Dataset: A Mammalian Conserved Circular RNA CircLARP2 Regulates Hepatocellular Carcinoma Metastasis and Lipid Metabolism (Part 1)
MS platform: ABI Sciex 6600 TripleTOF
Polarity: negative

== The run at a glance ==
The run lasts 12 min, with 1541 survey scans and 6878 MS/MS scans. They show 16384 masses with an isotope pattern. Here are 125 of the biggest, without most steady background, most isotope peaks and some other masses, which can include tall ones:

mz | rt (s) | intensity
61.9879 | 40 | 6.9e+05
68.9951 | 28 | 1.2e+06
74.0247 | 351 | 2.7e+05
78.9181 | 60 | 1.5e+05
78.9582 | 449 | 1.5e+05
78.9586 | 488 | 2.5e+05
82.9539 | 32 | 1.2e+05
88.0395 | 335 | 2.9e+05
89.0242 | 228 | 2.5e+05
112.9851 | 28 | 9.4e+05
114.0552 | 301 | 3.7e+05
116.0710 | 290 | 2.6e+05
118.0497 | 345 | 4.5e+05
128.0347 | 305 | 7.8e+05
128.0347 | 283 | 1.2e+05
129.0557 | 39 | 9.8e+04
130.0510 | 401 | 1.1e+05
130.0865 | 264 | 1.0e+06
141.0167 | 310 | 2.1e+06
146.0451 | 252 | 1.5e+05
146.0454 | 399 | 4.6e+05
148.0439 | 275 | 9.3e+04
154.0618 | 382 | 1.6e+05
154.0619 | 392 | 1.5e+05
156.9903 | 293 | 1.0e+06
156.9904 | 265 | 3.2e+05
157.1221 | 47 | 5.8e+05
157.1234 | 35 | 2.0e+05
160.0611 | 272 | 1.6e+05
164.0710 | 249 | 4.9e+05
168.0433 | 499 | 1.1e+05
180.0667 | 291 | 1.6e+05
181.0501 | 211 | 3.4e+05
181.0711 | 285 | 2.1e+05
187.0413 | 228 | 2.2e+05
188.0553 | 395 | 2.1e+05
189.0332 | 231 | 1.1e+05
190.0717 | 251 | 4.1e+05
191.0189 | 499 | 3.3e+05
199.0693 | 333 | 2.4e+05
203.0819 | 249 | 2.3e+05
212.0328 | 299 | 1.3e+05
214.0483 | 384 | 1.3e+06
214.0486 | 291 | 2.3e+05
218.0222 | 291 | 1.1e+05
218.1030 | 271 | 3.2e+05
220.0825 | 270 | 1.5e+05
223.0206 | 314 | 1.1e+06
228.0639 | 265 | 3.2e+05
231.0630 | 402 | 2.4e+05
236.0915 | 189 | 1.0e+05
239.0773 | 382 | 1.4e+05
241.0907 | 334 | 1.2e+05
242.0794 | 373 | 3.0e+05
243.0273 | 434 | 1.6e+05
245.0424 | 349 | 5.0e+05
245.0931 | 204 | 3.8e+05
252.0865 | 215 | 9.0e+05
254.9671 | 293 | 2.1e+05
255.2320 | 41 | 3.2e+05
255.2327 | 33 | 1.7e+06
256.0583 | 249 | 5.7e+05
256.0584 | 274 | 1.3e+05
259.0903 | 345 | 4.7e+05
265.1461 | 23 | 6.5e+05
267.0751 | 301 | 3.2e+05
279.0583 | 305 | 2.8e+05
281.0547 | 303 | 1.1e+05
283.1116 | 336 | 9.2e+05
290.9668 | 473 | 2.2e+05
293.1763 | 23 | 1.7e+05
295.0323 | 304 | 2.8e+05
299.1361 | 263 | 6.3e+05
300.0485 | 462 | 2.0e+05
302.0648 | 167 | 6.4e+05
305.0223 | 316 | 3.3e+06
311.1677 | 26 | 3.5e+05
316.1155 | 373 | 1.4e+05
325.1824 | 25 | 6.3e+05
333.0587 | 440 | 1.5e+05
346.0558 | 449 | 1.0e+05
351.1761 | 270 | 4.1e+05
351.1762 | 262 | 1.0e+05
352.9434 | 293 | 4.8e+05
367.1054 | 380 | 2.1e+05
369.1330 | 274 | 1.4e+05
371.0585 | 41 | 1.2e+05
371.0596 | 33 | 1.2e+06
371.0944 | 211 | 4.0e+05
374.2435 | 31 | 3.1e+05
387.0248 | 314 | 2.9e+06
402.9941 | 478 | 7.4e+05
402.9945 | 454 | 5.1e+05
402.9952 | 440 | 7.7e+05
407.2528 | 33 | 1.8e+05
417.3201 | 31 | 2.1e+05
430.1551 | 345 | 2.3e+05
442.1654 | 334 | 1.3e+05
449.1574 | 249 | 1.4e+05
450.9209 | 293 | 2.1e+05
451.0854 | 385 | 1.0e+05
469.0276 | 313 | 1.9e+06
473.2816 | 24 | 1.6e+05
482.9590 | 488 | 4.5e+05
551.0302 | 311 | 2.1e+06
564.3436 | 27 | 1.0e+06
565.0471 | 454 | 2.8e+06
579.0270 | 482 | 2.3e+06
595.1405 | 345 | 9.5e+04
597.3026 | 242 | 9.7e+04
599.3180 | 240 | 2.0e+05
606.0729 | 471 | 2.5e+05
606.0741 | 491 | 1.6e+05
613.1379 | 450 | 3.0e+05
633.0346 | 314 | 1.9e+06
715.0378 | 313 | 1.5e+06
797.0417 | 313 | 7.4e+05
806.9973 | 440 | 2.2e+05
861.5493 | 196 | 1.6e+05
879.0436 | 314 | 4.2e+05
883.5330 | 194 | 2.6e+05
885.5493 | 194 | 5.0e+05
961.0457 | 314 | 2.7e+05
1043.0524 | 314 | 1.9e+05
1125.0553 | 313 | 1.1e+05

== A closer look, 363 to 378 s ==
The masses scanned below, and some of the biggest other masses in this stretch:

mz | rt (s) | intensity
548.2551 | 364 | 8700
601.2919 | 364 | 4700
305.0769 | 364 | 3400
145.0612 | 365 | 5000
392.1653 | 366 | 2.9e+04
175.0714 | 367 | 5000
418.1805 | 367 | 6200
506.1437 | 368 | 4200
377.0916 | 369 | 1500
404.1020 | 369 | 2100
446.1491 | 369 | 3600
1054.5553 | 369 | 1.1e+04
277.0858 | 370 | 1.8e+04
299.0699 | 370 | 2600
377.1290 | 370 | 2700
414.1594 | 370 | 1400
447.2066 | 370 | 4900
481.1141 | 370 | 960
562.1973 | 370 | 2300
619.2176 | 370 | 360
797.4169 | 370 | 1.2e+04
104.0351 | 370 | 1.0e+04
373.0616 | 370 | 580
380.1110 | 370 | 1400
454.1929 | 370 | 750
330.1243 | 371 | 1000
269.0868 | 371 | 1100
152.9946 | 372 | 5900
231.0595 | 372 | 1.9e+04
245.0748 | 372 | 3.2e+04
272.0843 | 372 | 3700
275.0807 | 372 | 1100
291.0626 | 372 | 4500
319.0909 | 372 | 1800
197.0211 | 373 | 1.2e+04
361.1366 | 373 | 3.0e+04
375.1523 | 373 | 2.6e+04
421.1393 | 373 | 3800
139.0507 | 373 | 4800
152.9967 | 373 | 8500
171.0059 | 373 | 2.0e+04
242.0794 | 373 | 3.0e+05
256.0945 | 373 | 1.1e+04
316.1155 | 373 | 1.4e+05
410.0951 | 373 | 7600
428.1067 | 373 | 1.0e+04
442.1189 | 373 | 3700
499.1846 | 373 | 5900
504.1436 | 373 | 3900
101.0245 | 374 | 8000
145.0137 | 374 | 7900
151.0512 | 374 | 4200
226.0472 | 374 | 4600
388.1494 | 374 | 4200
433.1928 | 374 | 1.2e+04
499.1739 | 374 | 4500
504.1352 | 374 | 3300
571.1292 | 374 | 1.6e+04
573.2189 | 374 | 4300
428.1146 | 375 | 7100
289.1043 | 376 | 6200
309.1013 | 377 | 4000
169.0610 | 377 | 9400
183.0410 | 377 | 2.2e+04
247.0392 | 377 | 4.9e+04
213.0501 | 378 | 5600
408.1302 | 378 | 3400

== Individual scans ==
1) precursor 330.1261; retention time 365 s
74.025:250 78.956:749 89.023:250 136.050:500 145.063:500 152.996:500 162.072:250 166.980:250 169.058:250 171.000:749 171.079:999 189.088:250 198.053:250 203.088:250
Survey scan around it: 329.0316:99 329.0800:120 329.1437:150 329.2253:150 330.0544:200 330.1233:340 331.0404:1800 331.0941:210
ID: Low-mass fragments fit 89.023 C3H5O3-, 74.025 C2H4NO2-. No formula scored well. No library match. The spectrum may be mixed.

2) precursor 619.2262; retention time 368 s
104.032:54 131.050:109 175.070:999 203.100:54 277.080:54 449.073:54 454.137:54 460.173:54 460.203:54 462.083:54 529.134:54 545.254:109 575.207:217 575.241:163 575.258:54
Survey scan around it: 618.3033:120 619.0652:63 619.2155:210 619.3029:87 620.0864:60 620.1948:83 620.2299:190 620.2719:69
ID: Tentative composition C28H35N4O12-. Another ion of the same compound would help confirm this.

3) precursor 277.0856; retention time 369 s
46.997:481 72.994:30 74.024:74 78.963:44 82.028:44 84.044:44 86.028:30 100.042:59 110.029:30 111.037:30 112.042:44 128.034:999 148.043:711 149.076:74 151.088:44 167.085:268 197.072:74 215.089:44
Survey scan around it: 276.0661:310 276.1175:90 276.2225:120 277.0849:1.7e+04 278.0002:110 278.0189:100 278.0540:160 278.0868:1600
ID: Level 3: C10H18N2O5S | [M-H]- | gamma-Glutamylmethionine or isomer | CSCCC(N=C(O)CCC(N)C(=O)O)C(=O)O.
Fragment ions: 151.088 C8H11N2O-; 149.076 C5H13N2OS-; 148.043 C5H10NO2S-; 128.034 C5H6NO3-; 112.042 C5H6NO2-; 82.028 C4H4NO-

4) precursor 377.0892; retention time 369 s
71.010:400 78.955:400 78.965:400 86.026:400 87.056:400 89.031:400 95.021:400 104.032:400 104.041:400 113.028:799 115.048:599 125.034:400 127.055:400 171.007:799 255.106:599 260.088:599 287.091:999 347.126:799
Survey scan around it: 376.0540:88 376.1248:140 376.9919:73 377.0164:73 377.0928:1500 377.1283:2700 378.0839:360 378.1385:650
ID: Tentative composition C18H17O9-. A better scan would help confirm this. Some main peaks are unassigned, so the spectrum may be mixed. The spectrum may be mixed.

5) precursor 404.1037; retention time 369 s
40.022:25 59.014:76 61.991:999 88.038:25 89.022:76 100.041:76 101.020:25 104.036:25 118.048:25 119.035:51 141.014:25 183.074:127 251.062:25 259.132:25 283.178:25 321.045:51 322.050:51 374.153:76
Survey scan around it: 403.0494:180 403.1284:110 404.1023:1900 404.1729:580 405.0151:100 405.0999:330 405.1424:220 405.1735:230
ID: Low-mass fragments fit 100.041 C4H6NO2-, 59.014 C2H3O2-. No formula scored well. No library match.

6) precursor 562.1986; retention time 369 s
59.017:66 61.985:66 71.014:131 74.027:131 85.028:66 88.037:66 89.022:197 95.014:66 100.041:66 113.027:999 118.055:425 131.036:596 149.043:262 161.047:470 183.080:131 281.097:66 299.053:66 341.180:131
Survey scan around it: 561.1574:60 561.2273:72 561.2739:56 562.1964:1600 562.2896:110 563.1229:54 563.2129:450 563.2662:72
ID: Low-mass fragments fit 100.041 C4H6NO2-, 95.014 C5H3O2-, 71.014 C3H3O2-. No formula scored well. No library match.

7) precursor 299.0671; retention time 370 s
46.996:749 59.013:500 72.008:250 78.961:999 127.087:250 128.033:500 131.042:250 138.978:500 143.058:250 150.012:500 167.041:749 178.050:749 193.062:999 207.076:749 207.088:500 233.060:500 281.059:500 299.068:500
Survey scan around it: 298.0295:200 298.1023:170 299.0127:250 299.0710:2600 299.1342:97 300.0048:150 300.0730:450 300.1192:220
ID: Comes out with scan 3, and together they fit one molecule, C10H18N2O5S, as [M-H]- there and [M+Na-2H]- here. Tentatively gamma-Glutamylmethionine, CSCCC(NC(=O)CCC(N)C(=O)O)C(=O)O or a related isomer (C10H18N2O5S, [M+Na-2H]-). Another ion of the same compound would help confirm this. Estimated probability 0.52.
Fragment ions: 299.068 C10H16N2NaO5S- (precursor); 281.059 C10H14N2NaO4S-; 233.060 C8H13N2O4S-; 193.062 C9H9N2O3-; 143.058 C7H8N2Na-; 131.042 C2H8N2NaO3-; 128.033 C3H7NNaO3-; 78.961 C2NaS-; 72.008 C2H2NO2-; 59.013 C2H3O2-; 46.996 CH3S-

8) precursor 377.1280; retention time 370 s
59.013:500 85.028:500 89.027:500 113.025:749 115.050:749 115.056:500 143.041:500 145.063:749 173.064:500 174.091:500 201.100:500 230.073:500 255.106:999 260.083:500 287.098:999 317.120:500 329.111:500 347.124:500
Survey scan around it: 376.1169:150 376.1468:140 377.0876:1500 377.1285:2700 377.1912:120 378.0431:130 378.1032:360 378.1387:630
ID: Low-mass fragments fit 115.056 C9H7-, 113.025 C5H5O3-, 59.013 C2H3O2-. No formula scored well. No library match.

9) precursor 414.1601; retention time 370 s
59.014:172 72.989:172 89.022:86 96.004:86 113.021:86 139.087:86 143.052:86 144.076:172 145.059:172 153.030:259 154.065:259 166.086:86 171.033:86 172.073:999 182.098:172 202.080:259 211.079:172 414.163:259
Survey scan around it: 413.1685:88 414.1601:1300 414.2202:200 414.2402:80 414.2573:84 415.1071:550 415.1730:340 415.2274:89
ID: Neutral losses: C8H13NO5 to 211.079. Low-mass fragments fit 59.014 C2H3O2-. No formula scored well. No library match.

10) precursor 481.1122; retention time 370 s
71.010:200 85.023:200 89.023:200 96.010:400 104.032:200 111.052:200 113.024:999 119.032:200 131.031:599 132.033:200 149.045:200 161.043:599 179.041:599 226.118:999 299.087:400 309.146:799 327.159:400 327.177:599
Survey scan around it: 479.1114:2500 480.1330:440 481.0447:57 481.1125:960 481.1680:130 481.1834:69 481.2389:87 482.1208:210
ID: Low-mass fragments fit 96.010 C4H2NO2-, 89.023 C3H5O3-. No formula scored well. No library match.

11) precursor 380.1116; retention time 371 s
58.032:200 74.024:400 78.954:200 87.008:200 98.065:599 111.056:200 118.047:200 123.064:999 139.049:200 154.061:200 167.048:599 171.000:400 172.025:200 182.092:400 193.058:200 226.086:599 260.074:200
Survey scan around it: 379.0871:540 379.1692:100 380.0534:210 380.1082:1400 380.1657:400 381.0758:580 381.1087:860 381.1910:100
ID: Low-mass fragments fit 87.008 C3H3O3-, 74.024 C2H4NO2-. No formula scored well. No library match.

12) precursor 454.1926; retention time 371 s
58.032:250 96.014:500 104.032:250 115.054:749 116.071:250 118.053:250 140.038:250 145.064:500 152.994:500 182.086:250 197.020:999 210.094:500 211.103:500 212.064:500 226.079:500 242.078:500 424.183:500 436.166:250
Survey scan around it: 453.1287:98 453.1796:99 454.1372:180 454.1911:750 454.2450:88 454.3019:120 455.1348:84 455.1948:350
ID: Neutral losses: CH2O to 424.183. Low-mass fragments fit 116.071 C5H10NO2-. No formula scored well. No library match.

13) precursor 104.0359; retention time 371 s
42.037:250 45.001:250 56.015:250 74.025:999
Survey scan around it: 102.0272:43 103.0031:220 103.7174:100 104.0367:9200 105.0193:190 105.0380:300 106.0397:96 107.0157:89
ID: [M-H]- of C3H7NO3; best candidate, uncertain: SERINE, NC(CO)C(=O)O. Estimated probability 0.68. Likely class: Carboxylic acids and derivatives.
Possible structures for C3H7NO3 [M-H]- (probability): SERINE, NC(CO)C(=O)O (0.68); not listed (0.32)
Fragment ions: 74.025 C2H4NO2-; 56.015 C2H2NO-

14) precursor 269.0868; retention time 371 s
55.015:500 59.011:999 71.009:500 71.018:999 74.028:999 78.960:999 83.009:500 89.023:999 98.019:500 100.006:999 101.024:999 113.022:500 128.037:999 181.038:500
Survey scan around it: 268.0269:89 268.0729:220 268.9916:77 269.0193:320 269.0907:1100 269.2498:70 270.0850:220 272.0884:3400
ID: The ion is C9H17O9-. A better scan would help confirm this. Some main peaks are unassigned, so the spectrum may be mixed.

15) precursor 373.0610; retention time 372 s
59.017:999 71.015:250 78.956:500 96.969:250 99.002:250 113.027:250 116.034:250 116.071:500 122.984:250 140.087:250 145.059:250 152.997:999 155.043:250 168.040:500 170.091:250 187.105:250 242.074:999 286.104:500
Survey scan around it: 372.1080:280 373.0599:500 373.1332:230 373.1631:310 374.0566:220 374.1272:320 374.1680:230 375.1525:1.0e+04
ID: Low-mass fragments fit 168.040 C6H6N3O3-, 116.071 C5H10NO2-, 116.034 C4H6NO3-, 71.015 C3H3O2-. Ranked ion formulas (unconfirmed): C16H13ClF3N2O3- 0.13. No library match. The spectrum may be mixed.

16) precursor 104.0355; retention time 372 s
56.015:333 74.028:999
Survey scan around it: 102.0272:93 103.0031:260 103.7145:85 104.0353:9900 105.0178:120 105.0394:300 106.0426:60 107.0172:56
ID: The ion is C3H6NO3-. A better scan would help confirm this.

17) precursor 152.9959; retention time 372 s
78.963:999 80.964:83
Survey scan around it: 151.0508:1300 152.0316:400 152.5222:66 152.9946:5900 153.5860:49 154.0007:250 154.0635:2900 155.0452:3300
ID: The ion is C3H6O5P-. Another ion of the same compound would help confirm this. Some main peaks are unassigned, so the spectrum may be mixed.

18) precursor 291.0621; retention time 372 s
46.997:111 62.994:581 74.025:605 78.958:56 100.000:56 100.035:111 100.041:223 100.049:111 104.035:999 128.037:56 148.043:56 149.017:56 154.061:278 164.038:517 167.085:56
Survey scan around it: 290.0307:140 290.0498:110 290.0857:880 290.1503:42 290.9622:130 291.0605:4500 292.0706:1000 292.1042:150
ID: Low-mass fragments fit 104.035 C3H6NO3-, 100.041 C4H6NO2-, 74.025 C2H4NO2-. No formula scored well. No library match.

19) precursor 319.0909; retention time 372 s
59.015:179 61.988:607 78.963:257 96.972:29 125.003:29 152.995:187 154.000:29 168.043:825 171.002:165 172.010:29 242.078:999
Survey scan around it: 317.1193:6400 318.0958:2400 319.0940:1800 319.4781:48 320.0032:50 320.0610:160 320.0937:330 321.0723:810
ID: Low-mass fragments fit 59.015 C2H3O2-. Ranked ion formulas (unconfirmed): C8H20N2O9P- 0.09. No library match.

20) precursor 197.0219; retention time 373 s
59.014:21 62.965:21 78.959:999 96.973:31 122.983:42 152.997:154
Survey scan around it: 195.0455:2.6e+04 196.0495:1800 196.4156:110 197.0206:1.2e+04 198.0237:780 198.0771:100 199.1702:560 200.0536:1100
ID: Ion C5H10O6P-, likely [M-H]- of C5H11O6P; structure open. Estimated probability 0.97. Likely class: Glycerophospholipids.
Possible structures for C5H11O6P [M-H]- (probability): C=COP(=O)(O)OCC(O)CO (in silico) (0.07); (3-ethenoxy-2-hydroxypropyl) dihydrogen phosphate, C=COCC(O)COP(=O)(O)O (0.04); not listed (0.89)
Fragment ions: 152.997 C3H6O5P-; 78.959 O3P-

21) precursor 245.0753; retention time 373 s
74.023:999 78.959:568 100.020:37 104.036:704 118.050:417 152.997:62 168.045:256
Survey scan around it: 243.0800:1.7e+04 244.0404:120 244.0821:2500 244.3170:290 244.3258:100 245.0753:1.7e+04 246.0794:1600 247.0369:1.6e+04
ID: Tentative composition C7H12F3N2O4-. Another ion of the same compound would help confirm this. Some main peaks are unassigned, so the spectrum may be mixed.

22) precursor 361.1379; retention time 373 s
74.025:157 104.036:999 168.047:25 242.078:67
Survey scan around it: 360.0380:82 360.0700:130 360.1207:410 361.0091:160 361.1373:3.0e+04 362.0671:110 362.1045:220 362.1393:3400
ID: Low-mass fragments fit 74.025 C2H4NO2-. Ranked ion formulas (unconfirmed): C13H21N4O8- 0.10. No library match.

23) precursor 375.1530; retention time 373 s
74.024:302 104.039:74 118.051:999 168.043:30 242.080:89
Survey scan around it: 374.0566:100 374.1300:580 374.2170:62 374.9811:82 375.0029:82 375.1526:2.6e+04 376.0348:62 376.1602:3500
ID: Low-mass fragments fit 74.024 C2H4NO2-. Ranked ion formulas (unconfirmed): C14H23N4O8- 0.13. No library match.

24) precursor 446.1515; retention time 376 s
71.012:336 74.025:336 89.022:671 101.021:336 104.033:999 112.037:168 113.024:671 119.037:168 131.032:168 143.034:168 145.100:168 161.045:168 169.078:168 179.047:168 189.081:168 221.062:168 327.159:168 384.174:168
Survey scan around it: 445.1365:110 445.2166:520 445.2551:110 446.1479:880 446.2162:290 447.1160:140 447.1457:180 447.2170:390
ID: Low-mass fragments fit 74.025 C2H4NO2-, 71.012 C3H3O2-. No formula scored well. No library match.

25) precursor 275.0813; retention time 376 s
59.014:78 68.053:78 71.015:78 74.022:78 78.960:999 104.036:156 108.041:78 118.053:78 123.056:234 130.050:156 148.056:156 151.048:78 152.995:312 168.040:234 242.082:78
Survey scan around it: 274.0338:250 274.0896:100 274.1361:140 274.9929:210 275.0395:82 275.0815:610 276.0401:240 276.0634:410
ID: Low-mass fragments fit 71.015 C3H3O2-, 59.014 C2H3O2-. No formula scored well. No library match.

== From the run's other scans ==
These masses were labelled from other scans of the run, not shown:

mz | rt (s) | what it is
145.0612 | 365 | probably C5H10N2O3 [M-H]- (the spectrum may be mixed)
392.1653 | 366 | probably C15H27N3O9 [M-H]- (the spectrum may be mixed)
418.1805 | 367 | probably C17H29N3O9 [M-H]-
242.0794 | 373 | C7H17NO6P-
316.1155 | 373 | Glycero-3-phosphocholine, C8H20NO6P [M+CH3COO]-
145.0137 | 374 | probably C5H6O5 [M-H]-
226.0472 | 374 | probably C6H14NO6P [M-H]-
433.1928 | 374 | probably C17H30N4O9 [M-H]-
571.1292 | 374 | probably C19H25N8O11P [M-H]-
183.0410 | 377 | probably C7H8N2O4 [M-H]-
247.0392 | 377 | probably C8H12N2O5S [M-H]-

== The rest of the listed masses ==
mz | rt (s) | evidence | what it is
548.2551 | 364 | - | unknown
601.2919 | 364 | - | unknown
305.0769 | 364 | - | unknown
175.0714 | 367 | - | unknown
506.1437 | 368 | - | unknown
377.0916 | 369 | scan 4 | tentatively C18H17O9- (the spectrum may be mixed)
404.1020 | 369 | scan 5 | unknown
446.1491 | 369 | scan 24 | unknown
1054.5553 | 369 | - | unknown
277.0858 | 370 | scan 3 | tentatively gamma-Glutamylmethionine or an isomer, C10H18N2O5S [M-H]-
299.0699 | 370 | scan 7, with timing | probably [M+Na-2H]- of the molecule that gives 277.0858 (tentatively gamma-Glutamylmethionine or an isomer)
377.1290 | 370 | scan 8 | unknown
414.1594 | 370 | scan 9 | unknown
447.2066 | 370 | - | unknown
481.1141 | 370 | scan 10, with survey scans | probably an isotope peak of 479.1149
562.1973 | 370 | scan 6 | unknown
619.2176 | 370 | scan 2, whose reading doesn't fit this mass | unknown
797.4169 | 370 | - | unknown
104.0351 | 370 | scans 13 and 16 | tentatively SERINE, C3H7NO3 [M-H]-
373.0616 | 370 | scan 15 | unknown
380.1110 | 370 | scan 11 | unknown
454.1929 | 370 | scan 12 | unknown
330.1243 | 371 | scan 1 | unknown
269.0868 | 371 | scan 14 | probably C9H17O9- (the spectrum may be mixed)
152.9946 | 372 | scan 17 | probably C3H6O5P- (the spectrum may be mixed)
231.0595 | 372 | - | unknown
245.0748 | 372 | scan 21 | tentatively C7H12F3N2O4- (the spectrum may be mixed)
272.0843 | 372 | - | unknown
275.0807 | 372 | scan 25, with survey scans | probably an isotope peak of 272.0843
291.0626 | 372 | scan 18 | unknown
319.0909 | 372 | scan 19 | unknown
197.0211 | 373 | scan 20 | probably C5H11O6P [M-H]-
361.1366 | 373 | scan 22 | unknown
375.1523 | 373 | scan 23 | unknown
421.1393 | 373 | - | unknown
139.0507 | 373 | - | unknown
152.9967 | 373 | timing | probably an in-source fragment of the molecule that gives 197.0211 (C5H11O6P)
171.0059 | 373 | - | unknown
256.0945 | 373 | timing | probably [M-H]- of the molecule that gives 316.1155 (Glycero-3-phosphocholine)
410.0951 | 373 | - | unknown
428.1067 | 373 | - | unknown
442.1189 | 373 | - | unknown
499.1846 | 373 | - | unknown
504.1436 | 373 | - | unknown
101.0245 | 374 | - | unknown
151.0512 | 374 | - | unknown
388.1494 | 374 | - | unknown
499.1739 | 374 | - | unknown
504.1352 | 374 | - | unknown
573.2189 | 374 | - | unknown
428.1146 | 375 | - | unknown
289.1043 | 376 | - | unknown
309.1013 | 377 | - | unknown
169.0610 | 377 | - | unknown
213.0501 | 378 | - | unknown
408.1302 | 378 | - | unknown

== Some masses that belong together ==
- At 370 s, 2 masses probably come from one molecule, tentatively gamma-Glutamylmethionine or an isomer (C10H18N2O5S): 277.0858 [M-H]- and 299.0699 [M+Na-2H]-.
- At 373 s, 2 masses probably come from one molecule, C5H11O6P: 197.0211 [M-H]- and 152.9967 fragment.
- At 373 s, 2 masses probably come from one molecule, Glycero-3-phosphocholine (C8H20NO6P): 316.1155 [M+CH3COO]- and 256.0945 [M-H]-.